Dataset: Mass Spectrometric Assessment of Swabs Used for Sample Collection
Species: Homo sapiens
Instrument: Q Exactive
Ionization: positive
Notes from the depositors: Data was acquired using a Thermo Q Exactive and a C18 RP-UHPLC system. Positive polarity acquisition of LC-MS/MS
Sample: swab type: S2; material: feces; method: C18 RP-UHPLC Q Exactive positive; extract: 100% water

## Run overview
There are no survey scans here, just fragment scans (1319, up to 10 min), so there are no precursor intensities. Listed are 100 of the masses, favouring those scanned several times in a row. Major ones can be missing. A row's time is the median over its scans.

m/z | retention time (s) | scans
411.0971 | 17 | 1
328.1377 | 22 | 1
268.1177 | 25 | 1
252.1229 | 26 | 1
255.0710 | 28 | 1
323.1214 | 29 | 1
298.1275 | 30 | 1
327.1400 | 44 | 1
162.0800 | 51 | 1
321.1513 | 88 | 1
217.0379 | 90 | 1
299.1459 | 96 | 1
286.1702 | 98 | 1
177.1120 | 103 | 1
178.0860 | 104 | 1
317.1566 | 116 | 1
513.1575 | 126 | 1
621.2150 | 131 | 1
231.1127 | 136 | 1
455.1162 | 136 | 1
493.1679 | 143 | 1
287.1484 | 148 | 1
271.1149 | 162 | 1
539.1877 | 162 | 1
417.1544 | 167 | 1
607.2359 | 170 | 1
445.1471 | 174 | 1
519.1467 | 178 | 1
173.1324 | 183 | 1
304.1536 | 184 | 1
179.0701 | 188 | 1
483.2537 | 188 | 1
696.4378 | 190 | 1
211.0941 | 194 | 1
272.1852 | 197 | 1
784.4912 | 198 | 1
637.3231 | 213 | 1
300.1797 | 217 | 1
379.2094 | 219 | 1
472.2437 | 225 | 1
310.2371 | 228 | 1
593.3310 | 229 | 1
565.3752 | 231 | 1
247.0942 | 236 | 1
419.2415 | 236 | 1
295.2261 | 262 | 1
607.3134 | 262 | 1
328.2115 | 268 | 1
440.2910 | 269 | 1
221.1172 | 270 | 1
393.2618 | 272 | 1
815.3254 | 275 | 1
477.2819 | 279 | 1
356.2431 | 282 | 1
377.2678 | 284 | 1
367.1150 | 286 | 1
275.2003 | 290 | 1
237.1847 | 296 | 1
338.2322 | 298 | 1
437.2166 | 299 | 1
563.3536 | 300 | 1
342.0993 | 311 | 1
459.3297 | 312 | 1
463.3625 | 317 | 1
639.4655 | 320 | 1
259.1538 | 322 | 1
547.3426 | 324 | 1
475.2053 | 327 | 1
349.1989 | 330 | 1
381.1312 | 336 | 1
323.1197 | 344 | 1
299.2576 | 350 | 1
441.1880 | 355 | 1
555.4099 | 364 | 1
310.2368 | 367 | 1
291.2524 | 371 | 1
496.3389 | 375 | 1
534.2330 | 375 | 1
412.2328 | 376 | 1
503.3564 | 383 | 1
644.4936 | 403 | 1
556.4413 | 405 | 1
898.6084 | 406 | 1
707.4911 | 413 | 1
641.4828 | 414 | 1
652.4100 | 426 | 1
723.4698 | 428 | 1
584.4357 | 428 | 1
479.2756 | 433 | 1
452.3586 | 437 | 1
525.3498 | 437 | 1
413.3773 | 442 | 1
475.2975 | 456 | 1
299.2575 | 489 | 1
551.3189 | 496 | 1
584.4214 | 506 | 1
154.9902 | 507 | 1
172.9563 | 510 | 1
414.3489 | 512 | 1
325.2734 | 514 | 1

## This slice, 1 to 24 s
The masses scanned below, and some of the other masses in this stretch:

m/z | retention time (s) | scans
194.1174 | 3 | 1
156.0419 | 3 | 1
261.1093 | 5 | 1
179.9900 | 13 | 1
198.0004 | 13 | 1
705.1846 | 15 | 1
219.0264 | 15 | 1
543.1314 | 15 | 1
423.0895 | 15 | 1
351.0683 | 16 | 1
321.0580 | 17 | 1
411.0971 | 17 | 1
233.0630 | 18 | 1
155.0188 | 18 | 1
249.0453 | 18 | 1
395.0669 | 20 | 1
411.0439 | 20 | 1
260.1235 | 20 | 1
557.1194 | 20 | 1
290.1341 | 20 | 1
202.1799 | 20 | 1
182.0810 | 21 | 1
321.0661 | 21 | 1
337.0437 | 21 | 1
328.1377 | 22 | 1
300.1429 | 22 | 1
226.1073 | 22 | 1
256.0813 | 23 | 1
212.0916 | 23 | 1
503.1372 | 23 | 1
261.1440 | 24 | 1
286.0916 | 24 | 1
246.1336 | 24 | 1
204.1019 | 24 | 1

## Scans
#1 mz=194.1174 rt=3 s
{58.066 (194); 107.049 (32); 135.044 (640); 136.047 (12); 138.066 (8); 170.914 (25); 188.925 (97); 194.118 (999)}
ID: Tentatively (4-carboxyphenyl)methyl-trimethylazanium, C[N+](C)(C)Cc1ccc(C(=O)O)cc1 or a related isomer (C11H16NO2, [M]+).
Peak formulas, by exact mass:
  194.118 C11H16NO2+ (precursor)
  135.044 C8H7O2+ (C3H9N lost)
  107.049 C7H7O+ (C4H9NO lost)
  58.066 C3H8N+ (C8H8O2 lost)
Chance of each structure for C11H16NO2 [M]+:
  (4-carboxyphenyl)methyl-trimethylazanium, C[N+](C)(C)Cc1ccc(C(=O)O)cc1 (0.35)
  (3-carboxyphenyl)methyl-trimethylazanium, C[N+](C)(C)Cc1cccc(C(=O)O)c1 (0.06)
  none of these (0.59)

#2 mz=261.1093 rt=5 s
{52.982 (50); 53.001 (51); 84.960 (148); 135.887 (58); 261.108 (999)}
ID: Ion formula probably C13H18NaO4+.

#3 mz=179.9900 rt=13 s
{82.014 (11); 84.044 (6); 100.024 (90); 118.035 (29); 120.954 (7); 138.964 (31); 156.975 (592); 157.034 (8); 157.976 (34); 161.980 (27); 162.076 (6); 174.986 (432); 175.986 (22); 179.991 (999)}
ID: Reads as inorganic or metal-containing ion.

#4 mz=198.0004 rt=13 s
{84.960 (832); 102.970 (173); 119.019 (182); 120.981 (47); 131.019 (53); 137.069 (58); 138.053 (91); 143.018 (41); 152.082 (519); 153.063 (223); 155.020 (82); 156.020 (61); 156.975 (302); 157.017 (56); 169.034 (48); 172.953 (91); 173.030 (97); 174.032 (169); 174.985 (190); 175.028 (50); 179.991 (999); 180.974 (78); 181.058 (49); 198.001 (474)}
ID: Mass differences fit H2O to 179.991.

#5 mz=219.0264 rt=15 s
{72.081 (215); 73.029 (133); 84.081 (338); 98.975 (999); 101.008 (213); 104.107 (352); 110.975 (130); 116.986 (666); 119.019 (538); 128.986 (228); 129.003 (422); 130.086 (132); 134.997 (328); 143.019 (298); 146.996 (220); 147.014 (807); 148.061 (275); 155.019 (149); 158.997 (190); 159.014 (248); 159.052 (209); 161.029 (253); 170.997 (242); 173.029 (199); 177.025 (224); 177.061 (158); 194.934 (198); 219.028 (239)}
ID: Fragments with one fitting formula: 73.029 C3H5O2+.

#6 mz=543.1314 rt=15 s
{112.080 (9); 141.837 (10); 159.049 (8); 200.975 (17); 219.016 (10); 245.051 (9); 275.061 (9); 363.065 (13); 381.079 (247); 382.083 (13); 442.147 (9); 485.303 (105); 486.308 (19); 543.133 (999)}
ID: Ion formula probably C21H28NaO15+. A better scan would help confirm this.
Peak formulas, by exact mass:
  543.133 C21H28NaO15+ (precursor)
  381.079 C15H18NaO10+ (C6H10O5 lost)

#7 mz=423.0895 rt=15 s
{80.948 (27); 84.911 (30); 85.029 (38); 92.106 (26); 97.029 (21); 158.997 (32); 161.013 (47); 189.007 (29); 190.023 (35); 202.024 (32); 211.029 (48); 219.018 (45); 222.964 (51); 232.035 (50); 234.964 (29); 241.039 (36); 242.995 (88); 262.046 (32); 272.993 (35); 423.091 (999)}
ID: Reads as inorganic or metal-containing ion. A better scan would help confirm this.

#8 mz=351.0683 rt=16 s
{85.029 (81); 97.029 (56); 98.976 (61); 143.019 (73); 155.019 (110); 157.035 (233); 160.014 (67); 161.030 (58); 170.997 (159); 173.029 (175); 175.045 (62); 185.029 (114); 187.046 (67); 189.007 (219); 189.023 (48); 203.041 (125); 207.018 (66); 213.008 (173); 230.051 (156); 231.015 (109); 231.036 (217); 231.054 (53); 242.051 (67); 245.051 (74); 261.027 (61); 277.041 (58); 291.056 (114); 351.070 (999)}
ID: Fragments with one fitting formula: 97.029 C5H5O2+, 85.029 C4H5O2+.

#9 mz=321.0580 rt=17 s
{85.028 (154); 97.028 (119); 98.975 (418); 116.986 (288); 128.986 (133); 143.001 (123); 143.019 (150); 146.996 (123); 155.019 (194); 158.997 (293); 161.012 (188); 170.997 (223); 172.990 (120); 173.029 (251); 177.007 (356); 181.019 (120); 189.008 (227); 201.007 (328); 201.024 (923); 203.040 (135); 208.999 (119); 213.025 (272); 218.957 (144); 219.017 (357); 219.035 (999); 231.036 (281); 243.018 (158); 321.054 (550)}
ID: Reads as metal adduct ion.

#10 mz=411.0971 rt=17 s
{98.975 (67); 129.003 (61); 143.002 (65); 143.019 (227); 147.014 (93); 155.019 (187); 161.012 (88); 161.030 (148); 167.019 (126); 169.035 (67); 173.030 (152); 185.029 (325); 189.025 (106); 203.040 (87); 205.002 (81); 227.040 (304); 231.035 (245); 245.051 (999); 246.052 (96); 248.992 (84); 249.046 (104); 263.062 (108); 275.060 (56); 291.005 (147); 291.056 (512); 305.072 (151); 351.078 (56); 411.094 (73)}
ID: Mass differences fit C6H10O5 to 249.046, C6H12O6 to 231.035. Candidate ion formulas, none certain: C16H19N4O7S+ 0.21.

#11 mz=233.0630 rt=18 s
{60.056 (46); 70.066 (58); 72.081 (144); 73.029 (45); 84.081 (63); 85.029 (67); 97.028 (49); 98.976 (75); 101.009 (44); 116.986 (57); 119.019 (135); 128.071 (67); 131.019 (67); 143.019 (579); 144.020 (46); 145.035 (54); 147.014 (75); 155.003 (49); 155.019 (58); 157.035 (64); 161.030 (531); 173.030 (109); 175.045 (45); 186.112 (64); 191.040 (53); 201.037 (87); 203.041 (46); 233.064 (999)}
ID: Mass differences fit CH4O to 201.037. Fragments with one fitting formula: 128.071 C6H10NO2+, 97.028 C5H5O2+, 73.029 C3H5O2+, 70.066 C4H8N+.

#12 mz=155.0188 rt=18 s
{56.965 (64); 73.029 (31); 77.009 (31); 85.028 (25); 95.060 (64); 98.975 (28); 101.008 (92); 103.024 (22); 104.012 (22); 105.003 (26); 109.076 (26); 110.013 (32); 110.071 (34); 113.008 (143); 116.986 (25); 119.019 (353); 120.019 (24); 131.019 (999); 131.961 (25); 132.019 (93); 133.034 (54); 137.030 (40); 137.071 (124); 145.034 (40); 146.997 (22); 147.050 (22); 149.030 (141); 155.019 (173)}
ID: Mass differences fit C2H2O to 113.008.

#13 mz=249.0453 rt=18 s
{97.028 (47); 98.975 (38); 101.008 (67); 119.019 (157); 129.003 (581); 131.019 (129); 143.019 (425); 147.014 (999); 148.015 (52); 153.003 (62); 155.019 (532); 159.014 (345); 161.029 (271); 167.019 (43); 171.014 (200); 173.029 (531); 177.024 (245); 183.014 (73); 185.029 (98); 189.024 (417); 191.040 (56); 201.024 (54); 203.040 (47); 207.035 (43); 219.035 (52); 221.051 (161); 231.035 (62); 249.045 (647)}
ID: Mass differences fit CO to 221.051, C2H4O2 to 189.024.

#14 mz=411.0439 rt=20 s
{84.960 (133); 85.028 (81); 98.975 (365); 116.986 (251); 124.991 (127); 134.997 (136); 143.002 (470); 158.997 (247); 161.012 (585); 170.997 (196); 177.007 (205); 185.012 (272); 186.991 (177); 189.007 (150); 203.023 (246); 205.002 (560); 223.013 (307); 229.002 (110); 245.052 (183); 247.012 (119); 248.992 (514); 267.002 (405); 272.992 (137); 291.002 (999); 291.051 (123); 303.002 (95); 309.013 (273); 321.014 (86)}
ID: Mass differences fit C6H10O5 to 248.992. Candidate ion formulas, none certain: C10H21O13P2+ 0.84. If right, neutral C10H20O13P2, [M+H]+. Under C10H21O13P2+: peaks explained: 321.014 C7H15O10P2+, 309.013 C6H15O10P2+, 303.002 C7H13O9P2+, 291.002 C6H13O9P2+, 272.992 C6H11O8P2+, 267.002 C4H13O9P2+, 248.992 C4H11O8P2+, 247.012 C5H13O7P2+, 229.002 C5H11O6P2+, 223.013 C3H13O7P2+, 205.002 C3H11O6P2+, 203.023 C4H13O5P2+, 189.007 C3H11O5P2+, 186.991 C3H9O5P2+, 185.012 C4H11O4P2+, 177.007 C2H11O5P2+, 170.997 C3H9O4P2+, 161.012 C2H11O4P2+, 158.997 C2H9O4P2+, 143.002 C2H9O3P2+, 116.986 H7O3P2+, 85.028 C4H5O2+.

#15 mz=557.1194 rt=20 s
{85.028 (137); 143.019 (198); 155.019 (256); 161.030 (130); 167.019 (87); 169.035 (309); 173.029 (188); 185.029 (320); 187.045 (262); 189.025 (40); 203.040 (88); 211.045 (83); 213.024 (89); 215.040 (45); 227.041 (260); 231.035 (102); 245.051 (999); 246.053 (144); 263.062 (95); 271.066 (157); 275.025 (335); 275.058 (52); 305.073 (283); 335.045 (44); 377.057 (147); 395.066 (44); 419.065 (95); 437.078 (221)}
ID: Mass differences fit C6H12O6 to 377.057. Fragments with one fitting formula: 85.028 C4H5O2+.

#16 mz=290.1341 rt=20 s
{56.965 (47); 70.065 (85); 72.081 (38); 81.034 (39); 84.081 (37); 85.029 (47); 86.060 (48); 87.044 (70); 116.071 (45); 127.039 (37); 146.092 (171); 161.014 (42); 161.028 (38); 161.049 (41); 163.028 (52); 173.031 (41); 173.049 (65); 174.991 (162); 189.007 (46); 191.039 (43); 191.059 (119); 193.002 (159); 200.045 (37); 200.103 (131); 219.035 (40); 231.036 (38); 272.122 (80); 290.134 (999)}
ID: Composition C11H20N3O6+; not identified further. A better scan would help confirm this.

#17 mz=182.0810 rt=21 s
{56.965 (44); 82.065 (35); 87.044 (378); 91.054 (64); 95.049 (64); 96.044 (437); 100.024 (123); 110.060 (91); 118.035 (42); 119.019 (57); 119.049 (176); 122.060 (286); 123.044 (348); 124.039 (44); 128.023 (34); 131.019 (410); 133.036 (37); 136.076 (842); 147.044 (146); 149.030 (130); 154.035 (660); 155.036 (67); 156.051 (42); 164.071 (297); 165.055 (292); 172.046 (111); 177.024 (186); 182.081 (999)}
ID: Likely Tyrosine, NC(Cc1ccc(O)cc1)C(=O)O (C9H11NO3, [M+H]+). Likely class: Carboxylic acids and derivatives.
Peak formulas, by exact mass:
  182.081 C9H12NO3+ (precursor)
  165.055 C9H9O3+ (NH3 lost)
  164.071 C9H10NO2+ (H2O lost)
  147.044 C9H7O2+ (H2O + NH3 lost)
  136.076 C8H10NO+ tyrosine immonium
  124.039 C6H6NO2+ (C3H6O lost)
  123.044 C7H7O2+ (C2H5NO lost)
  122.060 C7H8NO+ (C2H4O2 lost)
  119.049 C8H7O+ (CH5NO2 lost)
  110.060 C6H8NO+ (C3H4O2 lost)
  96.044 C5H6NO+ (C4H6O2 lost)
  95.049 C6H7O+ (piece *c1ccc(O)cc1)
  91.054 C7H7+ benzyl/tropylium
  87.044 C4H7O2+ (C5H5NO lost)
  82.065 C5H8N+ (C4H4O3 lost)
Chance of each structure for C9H11NO3 [M+H]+:
  Tyrosine, NC(Cc1ccc(O)cc1)C(=O)O (0.79)
  none of these (0.21)

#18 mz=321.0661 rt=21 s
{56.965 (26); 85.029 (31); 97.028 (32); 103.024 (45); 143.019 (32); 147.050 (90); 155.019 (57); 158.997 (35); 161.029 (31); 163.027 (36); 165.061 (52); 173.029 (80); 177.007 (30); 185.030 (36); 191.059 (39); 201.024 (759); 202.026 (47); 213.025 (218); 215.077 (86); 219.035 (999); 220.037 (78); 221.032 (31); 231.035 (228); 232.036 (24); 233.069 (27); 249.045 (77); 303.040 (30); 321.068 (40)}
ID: Reads as metal adduct ion.

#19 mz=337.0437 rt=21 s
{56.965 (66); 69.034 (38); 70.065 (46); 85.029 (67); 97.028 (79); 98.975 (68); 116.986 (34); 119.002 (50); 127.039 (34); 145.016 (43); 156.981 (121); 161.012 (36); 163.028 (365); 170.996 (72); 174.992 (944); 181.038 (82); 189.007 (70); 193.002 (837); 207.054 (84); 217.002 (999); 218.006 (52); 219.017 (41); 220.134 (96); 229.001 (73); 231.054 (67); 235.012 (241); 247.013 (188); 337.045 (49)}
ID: Reads as metal adduct ion.

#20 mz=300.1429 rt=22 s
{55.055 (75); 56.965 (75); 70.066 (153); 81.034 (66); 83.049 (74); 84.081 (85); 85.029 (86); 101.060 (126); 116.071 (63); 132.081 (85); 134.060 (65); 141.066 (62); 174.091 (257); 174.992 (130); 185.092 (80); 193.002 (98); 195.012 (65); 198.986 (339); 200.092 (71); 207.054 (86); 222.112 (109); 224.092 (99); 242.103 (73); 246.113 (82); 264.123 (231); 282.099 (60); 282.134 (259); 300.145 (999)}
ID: Mass differences fit 2 H2O to 264.123. Fragments with one fitting formula: 141.066 C6H9N2O2+, 132.081 C9H10N+, 116.071 C5H10NO2+, 101.060 C5H9O2+, 85.029 C4H5O2+, 84.081 C5H10N+, 83.049 C5H7O+, 81.034 C5H5O+, 70.066 C4H8N+, 55.055 C4H7+.

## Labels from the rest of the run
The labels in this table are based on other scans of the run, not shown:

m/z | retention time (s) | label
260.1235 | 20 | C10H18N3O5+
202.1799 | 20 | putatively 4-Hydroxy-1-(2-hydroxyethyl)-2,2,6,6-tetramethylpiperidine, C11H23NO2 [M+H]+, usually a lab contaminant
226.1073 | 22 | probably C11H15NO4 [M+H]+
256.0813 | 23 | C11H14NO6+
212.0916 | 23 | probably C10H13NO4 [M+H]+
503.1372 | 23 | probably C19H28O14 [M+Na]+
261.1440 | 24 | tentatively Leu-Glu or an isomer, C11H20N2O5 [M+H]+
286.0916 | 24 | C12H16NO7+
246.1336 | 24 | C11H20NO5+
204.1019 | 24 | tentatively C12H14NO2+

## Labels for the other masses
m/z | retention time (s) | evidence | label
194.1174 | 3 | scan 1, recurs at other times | tentatively (4-carboxyphenyl)methyl-trimethylazanium or an isomer, C11H16NO2 [M]+, usually a lab contaminant (perhaps background, or a peak's tail)
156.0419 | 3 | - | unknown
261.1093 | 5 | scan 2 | tentatively C13H18NaO4+
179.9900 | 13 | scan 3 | probably an inorganic or metal-containing ion
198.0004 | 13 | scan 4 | unknown
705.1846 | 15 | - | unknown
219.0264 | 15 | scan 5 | unknown
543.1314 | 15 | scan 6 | tentatively C21H28NaO15+
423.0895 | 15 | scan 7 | probably an inorganic or metal-containing ion
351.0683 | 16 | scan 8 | unknown
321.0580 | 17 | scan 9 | probably a metal adduct ion
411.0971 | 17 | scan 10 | unknown
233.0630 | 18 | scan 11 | unknown
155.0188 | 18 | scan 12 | unknown
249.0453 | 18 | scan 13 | unknown
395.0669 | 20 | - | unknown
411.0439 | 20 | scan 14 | unknown
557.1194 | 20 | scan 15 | unknown
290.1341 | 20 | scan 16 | probably C11H20N3O6+
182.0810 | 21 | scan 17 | likely Tyrosine, C9H11NO3 [M+H]+
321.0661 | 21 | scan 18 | probably a metal adduct ion
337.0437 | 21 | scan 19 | probably a metal adduct ion
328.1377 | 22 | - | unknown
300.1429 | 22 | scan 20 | unknown